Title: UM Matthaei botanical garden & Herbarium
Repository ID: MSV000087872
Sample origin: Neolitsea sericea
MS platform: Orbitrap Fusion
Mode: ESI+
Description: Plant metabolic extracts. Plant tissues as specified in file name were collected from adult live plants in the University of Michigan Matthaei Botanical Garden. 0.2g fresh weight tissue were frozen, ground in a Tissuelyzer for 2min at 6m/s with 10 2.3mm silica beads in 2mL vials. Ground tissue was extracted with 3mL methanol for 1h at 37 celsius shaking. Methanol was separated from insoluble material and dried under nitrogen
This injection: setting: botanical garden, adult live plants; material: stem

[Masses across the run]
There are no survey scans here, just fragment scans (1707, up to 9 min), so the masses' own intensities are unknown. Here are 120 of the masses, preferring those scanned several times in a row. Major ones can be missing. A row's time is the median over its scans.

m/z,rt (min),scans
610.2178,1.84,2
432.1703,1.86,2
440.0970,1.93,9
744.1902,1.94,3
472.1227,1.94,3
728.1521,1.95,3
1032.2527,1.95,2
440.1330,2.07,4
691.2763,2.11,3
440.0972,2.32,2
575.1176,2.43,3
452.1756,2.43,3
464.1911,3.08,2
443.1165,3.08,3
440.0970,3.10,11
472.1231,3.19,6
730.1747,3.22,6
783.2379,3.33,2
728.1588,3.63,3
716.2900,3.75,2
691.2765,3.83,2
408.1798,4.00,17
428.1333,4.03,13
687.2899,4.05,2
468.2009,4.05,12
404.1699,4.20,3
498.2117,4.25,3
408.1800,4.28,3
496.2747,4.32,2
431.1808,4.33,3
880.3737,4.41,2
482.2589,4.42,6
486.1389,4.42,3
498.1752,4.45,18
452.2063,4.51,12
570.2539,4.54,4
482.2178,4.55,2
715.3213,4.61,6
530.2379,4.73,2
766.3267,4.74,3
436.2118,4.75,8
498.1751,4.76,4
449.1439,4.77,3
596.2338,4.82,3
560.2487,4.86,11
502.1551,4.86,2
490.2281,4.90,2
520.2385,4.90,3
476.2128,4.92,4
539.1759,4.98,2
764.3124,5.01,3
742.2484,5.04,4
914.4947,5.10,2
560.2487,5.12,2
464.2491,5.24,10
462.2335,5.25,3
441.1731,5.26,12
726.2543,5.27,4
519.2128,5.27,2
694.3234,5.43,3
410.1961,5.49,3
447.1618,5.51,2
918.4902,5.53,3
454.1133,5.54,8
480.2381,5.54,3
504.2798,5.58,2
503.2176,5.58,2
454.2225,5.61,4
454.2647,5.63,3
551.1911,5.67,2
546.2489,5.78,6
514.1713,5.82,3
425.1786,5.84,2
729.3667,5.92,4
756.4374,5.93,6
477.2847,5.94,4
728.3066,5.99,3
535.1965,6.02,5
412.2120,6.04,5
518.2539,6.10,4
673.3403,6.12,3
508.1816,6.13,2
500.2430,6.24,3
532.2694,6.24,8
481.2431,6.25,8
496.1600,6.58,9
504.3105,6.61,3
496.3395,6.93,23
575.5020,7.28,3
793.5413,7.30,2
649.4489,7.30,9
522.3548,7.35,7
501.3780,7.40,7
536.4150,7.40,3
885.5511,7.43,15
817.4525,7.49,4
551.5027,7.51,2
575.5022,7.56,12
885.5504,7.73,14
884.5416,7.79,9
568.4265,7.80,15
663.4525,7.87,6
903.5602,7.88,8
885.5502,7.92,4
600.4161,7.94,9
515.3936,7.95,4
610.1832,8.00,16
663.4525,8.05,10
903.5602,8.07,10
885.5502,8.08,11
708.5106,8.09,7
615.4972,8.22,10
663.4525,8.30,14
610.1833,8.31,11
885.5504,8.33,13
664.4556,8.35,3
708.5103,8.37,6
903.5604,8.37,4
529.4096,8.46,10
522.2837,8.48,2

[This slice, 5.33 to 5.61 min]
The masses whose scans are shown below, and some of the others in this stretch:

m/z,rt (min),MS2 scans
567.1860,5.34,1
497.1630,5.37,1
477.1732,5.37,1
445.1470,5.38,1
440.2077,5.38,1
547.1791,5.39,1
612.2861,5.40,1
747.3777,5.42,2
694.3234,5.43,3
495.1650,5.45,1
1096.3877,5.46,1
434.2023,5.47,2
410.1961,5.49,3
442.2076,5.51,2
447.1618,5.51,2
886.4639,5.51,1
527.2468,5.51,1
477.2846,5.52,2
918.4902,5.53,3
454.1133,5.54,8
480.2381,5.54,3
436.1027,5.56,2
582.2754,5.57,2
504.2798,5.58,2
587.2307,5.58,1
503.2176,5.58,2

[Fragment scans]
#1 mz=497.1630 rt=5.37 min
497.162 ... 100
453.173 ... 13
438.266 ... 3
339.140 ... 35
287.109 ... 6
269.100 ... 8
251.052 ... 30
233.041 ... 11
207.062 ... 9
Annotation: Ion C21H30NaO12+, likely [M+Na]+ of C21H30O12; structure open. (p = 0.97).
Peaks: 207.062 C9H12NaO4+; 233.041 C10H10NaO5+; 251.052 C10H12NaO6+; 269.100 C11H18NaO6+; 287.109 C11H20NaO7+; 339.140 C15H24NaO7+ (C6H6O5 lost); 453.173 C20H30NaO10+ (CO2 lost); 497.162 C21H30NaO12+ (precursor)

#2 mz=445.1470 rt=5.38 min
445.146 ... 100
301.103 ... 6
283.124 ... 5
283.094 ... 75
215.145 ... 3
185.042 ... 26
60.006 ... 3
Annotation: Best ion formula, uncertain: C21H26NaO9+. (p = 0.90).
Ranked candidates for C21H26O9 [M+Na]+: C=C1C(=O)OC2C1CCC(C)=C1C(=O)C(OC3OC(CO)C(O)C(O)C3O)=C(C)C12: 0.09; C=C1C(=O)OC2C1CCC(C)=C1C(=O)C=C(COC3OC(CO)C(O)C(O)C3O)C12: 0.06; other: 0.85
Peaks: 185.042 C6H10NaO5+; 283.094 C15H16NaO4+ (C6H10O5 lost); 445.146 C21H26NaO9+ (precursor)

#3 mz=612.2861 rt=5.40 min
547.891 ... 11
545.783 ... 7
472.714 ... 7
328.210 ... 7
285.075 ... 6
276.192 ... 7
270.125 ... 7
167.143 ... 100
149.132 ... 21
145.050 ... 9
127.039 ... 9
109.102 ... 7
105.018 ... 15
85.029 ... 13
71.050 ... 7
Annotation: Fragments with one fitting formula: 167.143 C11H19O+, 149.132 C11H17+, 145.050 C6H9O4+, 127.039 C6H7O3+, 109.102 C8H13+, 105.018 C3H5O4+, 85.029 C4H5O2+.

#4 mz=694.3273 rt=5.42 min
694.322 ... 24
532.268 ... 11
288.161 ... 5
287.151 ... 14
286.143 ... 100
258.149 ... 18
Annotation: Best ion formula, uncertain: C31H52NO16+. This ion alone may not settle the call. (p = 0.76).
Peaks: 258.149 C16H20NO2+; 286.143 C17H20NO3+; 287.151 C17H21NO3+•; 532.268 C29H40O9+•; 694.322 C31H52NO16+ (precursor)

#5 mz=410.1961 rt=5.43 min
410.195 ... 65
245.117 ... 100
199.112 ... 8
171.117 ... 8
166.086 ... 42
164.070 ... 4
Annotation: Ion C24H28NO5+, likely [M+H]+ of C24H27NO5; structure open. (p = 0.74).
Ranked candidates for C24H27NO5 [M+H]+: CCCCc1cc(=O)oc2c(C)c3c(cc12)CN(c1ccc(OC)c(OC)c1)CO3: 0.10; other: 0.90
Peaks: 164.070 C9H10NO2+; 166.086 C9H12NO2+; 171.117 C13H15+; 199.112 C14H15O+; 245.117 C15H17O3+ (C9H11NO2 lost); 410.195 C24H28NO5+ (precursor)

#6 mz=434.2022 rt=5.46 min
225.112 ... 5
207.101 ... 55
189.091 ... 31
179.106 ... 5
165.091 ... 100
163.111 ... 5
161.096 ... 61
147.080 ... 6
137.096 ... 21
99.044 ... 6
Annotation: Candidate ion formulas, none certain: C19H32NO10+, score 0.87. The first would be C19H28O10 as [M+NH4]+. Assuming C19H32NO10+: fragment formulas: 225.112 C12H17O4+, 207.101 C12H15O3+, 189.091 C12H13O2+, 179.106 C11H15O2+, 165.091 C10H13O2+, 163.111 C11H15O+, 161.096 C11H13O+, 147.080 C10H11O+, 137.096 C9H13O+, 99.044 C5H7O2+.

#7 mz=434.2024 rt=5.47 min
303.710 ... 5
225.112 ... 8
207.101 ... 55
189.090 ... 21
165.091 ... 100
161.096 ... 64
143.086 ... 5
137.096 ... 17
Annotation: Candidate ion formulas, none certain: C19H32NO10+, score 0.79. The first would be C19H28O10 as [M+NH4]+. Assuming C19H32NO10+: fragments: 225.112 C12H17O4+, 207.101 C12H15O3+, 189.090 C12H13O2+, 165.091 C10H13O2+, 161.096 C11H13O+, 143.086 C11H11+, 137.096 C9H13O+.

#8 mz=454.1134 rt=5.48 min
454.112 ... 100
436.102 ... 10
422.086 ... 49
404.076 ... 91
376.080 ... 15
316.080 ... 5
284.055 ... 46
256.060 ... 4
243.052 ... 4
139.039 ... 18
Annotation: The ion is C23H20NO9+. (p = 0.93).
Peaks: 139.039 C7H7O3+; 256.060 C14H10NO4+ (C9H10O5 lost); 284.055 C15H10NO5+ (C8H10O4 lost); 316.080 C16H14NO6+ (C7H6O3 lost); 376.080 C21H14NO6+ (C2H6O3 lost); 404.076 C22H14NO7+; 422.086 C22H16NO8+ (CH4O lost); 436.102 C23H18NO8+ (H2O lost); 454.112 C23H20NO9+ (precursor)

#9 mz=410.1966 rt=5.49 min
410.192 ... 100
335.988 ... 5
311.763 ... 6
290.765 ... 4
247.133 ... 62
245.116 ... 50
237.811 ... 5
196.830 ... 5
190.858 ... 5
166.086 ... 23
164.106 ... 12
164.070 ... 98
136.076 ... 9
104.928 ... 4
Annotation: Ion C24H28NO5+, likely [M+H]+ of C24H27NO5; structure open. A better scan would help confirm this. (p = 0.74).
Ranked candidates for C24H27NO5 [M+H]+: CCCCc1cc(=O)oc2c(C)c3c(cc12)CN(c1ccc(OC)c(OC)c1)CO3: 0.21; CCCCc1cc(=O)oc2c(C)c3c(cc12)CN(c1cc(OC)cc(OC)c1)CO3: 0.05; Cc1cc(C(C)(C)C)ccc1OC(=O)C1CC(=O)N(c2ccc3c(c2)OCCO3)C1: 0.05; other: 0.69
Peaks: 136.076 C8H10NO+; 164.070 C9H10NO2+; 164.106 C10H14NO+; 166.086 C9H12NO2+; 245.116 C15H17O3+ (C9H11NO2 lost); 247.133 C15H19O3+ (C9H9NO2 lost); 410.192 C24H28NO5+ (precursor)

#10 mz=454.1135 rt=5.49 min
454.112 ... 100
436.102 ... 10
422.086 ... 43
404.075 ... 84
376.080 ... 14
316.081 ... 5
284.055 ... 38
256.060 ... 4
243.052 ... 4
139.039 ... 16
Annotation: The ion is C23H20NO9+. (p = 0.93).
Peaks: 139.039 C7H7O3+; 256.060 C14H10NO4+ (C9H10O5 lost); 284.055 C15H10NO5+ (C8H10O4 lost); 316.081 C16H14NO6+ (C7H6O3 lost); 376.080 C21H14NO6+ (C2H6O3 lost); 404.075 C22H14NO7+; 422.086 C22H16NO8+ (CH4O lost); 436.102 C23H18NO8+ (H2O lost); 454.112 C23H20NO9+ (precursor)

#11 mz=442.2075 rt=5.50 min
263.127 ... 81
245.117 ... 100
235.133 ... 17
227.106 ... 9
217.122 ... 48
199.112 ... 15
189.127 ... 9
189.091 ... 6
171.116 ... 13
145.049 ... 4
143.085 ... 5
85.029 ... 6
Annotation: Ion C21H32NO9+, likely [M+NH4]+ of C21H28O9; structure open. (p = 0.99).
Peaks: 85.029 C4H5O2+; 143.085 C11H11+; 145.049 C6H9O4+; 171.116 C13H15+; 189.091 C12H13O2+; 189.127 C13H17O+; 199.112 C14H15O+; 217.122 C14H17O2+; 227.106 C15H15O2+; 235.133 C14H19O3+; 245.117 C15H17O3+ (C6H15NO6 lost); 263.127 C15H19O4+ (C6H13NO5 lost)

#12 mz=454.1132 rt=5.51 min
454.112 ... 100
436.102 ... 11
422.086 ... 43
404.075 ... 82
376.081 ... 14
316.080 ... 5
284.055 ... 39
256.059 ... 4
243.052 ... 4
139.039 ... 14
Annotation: The ion is C23H20NO9+. (p = 0.93).
Peaks: 139.039 C7H7O3+; 284.055 C15H10NO5+ (C8H10O4 lost); 316.080 C16H14NO6+ (C7H6O3 lost); 376.081 C21H14NO6+ (C2H6O3 lost); 404.075 C22H14NO7+; 422.086 C22H16NO8+ (CH4O lost); 436.102 C23H18NO8+ (H2O lost); 454.112 C23H20NO9+ (precursor)

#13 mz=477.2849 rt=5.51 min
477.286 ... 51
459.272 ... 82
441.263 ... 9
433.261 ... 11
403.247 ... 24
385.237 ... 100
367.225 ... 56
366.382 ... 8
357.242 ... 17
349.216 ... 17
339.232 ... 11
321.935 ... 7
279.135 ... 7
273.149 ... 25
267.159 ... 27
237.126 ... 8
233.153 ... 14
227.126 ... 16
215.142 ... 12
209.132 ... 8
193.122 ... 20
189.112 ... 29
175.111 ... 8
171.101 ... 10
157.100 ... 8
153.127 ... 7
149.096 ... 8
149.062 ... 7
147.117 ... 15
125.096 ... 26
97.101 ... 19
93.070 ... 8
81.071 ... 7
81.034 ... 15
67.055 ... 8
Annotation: The ion is C27H41O7+. (p = 0.99).
Peaks: 67.055 C5H7+; 81.034 C5H5O+; 81.071 C6H9+; 93.070 C7H9+; 97.101 C7H13+; 125.096 C8H13O+; 147.117 C11H15+; 149.096 C10H13O+; 153.127 C10H17O+; 157.100 C12H13+; 171.101 C9H15O3+; 175.111 C12H15O+; 189.112 C9H17O4+; 193.122 C12H17O2+; 209.132 C16H17+; 233.153 C15H21O2+; 267.159 C15H23O4+; 273.149 C17H21O3+; 339.232 C23H31O2+ (C4H10O5 lost); 349.216 C24H29O2+; 357.242 C23H33O3+ (C4H8O4 lost); 385.237 C24H33O4+ (C3H8O3 lost); 403.247 C24H35O5+ (C3H6O2 lost); 441.263 C27H37O5+ (2 H2O lost); 459.272 C27H39O6+ (H2O lost); 477.286 C27H41O7+ (precursor)

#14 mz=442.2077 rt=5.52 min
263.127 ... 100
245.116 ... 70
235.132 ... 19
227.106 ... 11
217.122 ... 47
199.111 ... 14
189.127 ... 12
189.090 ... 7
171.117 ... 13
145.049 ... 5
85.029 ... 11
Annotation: Ion C21H32NO9+, likely [M+NH4]+ of C21H28O9; structure open. (p = 0.99).
Peaks: 85.029 C4H5O2+; 145.049 C6H9O4+; 171.117 C13H15+; 189.090 C12H13O2+; 189.127 C13H17O+; 199.111 C14H15O+; 217.122 C14H17O2+; 227.106 C15H15O2+; 235.132 C14H19O3+; 245.116 C15H17O3+ (C6H15NO6 lost); 263.127 C15H19O4+ (C6H13NO5 lost)

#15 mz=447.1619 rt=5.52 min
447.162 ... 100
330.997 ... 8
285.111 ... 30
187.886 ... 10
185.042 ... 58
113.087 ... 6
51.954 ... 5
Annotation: Elutes with scan 11, and together they fit one molecule, C21H28O9, as [M+NH4]+ there and [M+Na]+ here. [M+Na]+ of C21H28O9; a weak lead is Ainsliaside B, C=C1C(=O)OC2C=C(C)CCC=C(C(=O)OC3OC(CO)C(O)C(O)C3O)CCC12 or something close to it. (p = 0.51).
Peaks: 185.042 C6H10NaO5+; 285.111 C17H17O4+; 447.162 C21H28NaO9+ (precursor)

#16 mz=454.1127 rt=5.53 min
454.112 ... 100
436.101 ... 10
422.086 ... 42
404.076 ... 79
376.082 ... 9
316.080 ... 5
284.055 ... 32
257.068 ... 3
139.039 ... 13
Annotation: Ion C23H20NO9+, likely [M+H]+ of C23H19NO9; structure open. (p = 0.76).
Ranked candidates for C23H19NO9 [M+H]+: COC(=O)C12Oc3cc4c(c(OC)c3C(=O)C1=C(O)CCC2O)-c1ccc(O)c2on(c12)C4 (in silico): 0.14; other: 0.86
Peaks: 139.039 C7H7O3+; 284.055 C15H10NO5+ (C8H10O4 lost); 316.080 C16H14NO6+ (C7H6O3 lost); 376.082 C21H14NO6+ (C2H6O3 lost); 404.076 C22H14NO7+; 422.086 C22H16NO8+ (CH4O lost); 436.101 C23H18NO8+ (H2O lost); 454.112 C23H20NO9+ (precursor)

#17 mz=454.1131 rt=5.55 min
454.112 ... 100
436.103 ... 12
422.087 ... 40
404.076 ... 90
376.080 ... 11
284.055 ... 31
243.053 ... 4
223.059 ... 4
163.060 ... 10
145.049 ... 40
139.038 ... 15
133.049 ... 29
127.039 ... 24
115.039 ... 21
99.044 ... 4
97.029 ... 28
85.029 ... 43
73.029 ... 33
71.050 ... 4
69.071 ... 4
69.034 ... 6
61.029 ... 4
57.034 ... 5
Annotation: Ion C23H20NO9+, likely [M+H]+ of C23H19NO9; structure open. (p = 0.73).
Ranked candidates for C23H19NO9 [M+H]+: COC(=O)C12Oc3cc4c(c(OC)c3C(=O)C1=C(O)CCC2O)-c1ccc(O)c2on(c12)C4 (in silico): 0.14; other: 0.86
Peaks: 57.034 C3H5O+; 61.029 C2H5O2+; 69.034 C4H5O+; 69.071 C5H9+; 71.050 C4H7O+; 73.029 C3H5O2+; 85.029 C4H5O2+; 97.029 C5H5O2+; 99.044 C5H7O2+; 115.039 C5H7O3+; 127.039 C6H7O3+; 133.049 C5H9O4+; 139.038 C7H7O3+; 145.049 C6H9O4+; 163.060 C6H11O5+; 223.059 C11H11O5+; 284.055 C15H10NO5+ (C8H10O4 lost); 376.080 C21H14NO6+ (C2H6O3 lost); 404.076 C22H14NO7+; 422.087 C22H16NO8+ (CH4O lost); 436.103 C23H18NO8+ (H2O lost); 454.112 C23H20NO9+ (precursor)

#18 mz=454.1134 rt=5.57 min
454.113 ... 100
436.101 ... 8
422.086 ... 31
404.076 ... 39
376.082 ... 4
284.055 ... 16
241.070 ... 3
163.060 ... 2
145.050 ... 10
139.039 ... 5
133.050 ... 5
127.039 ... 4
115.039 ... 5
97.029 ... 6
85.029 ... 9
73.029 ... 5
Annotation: Ion C23H20NO9+, likely [M+H]+ of C23H19NO9; structure open. (p = 0.76).
Ranked candidates for C23H19NO9 [M+H]+: COC(=O)C12Oc3cc4c(c(OC)c3C(=O)C1=C(O)CCC2O)-c1ccc(O)c2on(c12)C4 (in silico): 0.14; other: 0.86
Peaks: 73.029 C3H5O2+; 85.029 C4H5O2+; 97.029 C5H5O2+; 115.039 C5H7O3+; 127.039 C6H7O3+; 133.050 C5H9O4+; 139.039 C7H7O3+; 145.050 C6H9O4+; 163.060 C6H11O5+; 241.070 C11H13O6+; 284.055 C15H10NO5+ (C8H10O4 lost); 376.082 C21H14NO6+ (C2H6O3 lost); 404.076 C22H14NO7+; 422.086 C22H16NO8+ (CH4O lost); 436.101 C23H18NO8+ (H2O lost); 454.113 C23H20NO9+ (precursor)

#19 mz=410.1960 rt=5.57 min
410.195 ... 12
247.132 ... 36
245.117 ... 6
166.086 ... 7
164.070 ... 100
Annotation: Ion C24H28NO5+, likely [M+H]+ of C24H27NO5; structure open. (p = 0.82).
Ranked candidates for C24H27NO5 [M+H]+: CCCCc1cc(=O)oc2c(C)c3c(cc12)CN(c1ccc(OC)c(OC)c1)CO3: 0.30; CCCCc1cc(=O)oc2c(C)c3c(cc12)CN(c1cc(OC)cc(OC)c1)CO3: 0.07; Cc1cc(C(C)(C)C)ccc1OC(=O)C1CC(=O)N(c2ccc3c(c2)OCCO3)C1: 0.07; other: 0.56
Peaks: 164.070 C9H10NO2+; 166.086 C9H12NO2+; 245.117 C15H17O3+ (C9H11NO2 lost); 247.132 C15H19O3+ (C9H9NO2 lost); 410.195 C24H28NO5+ (precursor)

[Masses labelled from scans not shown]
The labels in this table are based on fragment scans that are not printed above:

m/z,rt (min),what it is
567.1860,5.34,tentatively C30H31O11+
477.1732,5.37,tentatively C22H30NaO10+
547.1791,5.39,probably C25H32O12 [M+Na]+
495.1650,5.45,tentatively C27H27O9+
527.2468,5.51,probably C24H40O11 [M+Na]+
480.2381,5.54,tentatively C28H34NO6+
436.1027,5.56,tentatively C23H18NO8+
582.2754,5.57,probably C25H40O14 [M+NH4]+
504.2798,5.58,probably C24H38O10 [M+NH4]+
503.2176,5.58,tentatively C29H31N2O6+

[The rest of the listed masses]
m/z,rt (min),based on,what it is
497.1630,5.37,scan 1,probably C21H30O12 [M+Na]+
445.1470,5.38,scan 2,tentatively C21H26NaO9+
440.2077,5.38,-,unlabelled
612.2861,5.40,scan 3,unlabelled
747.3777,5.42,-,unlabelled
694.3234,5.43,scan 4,tentatively C31H52NO16+
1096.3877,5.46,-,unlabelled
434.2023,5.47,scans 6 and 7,unlabelled
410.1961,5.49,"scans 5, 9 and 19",probably C24H27NO5 [M+H]+
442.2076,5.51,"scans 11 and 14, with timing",probably [M+NH4]+ of the molecule that gives 447.1618 (tentatively Ainsliaside B or an isomer)
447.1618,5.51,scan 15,"tentatively Ainsliaside B or an isomer, C21H28O9 [M+Na]+"
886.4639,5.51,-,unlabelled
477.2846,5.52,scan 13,C27H41O7+
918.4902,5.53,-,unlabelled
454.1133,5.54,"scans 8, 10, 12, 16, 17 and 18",probably C23H19NO9 [M+H]+
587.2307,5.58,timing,probably [M+Na]+ of the molecule that gives 582.2754 (C25H40O14)

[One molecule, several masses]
- At 5.51 min, 2 masses probably come from one molecule, tentatively Ainsliaside B or an isomer (C21H28O9): 447.1618 [M+Na]+ and 442.2076 [M+NH4]+.
- At 5.57 min, 2 masses probably come from one molecule, C25H40O14: 582.2754 [M+NH4]+ and 587.2307 [M+Na]+.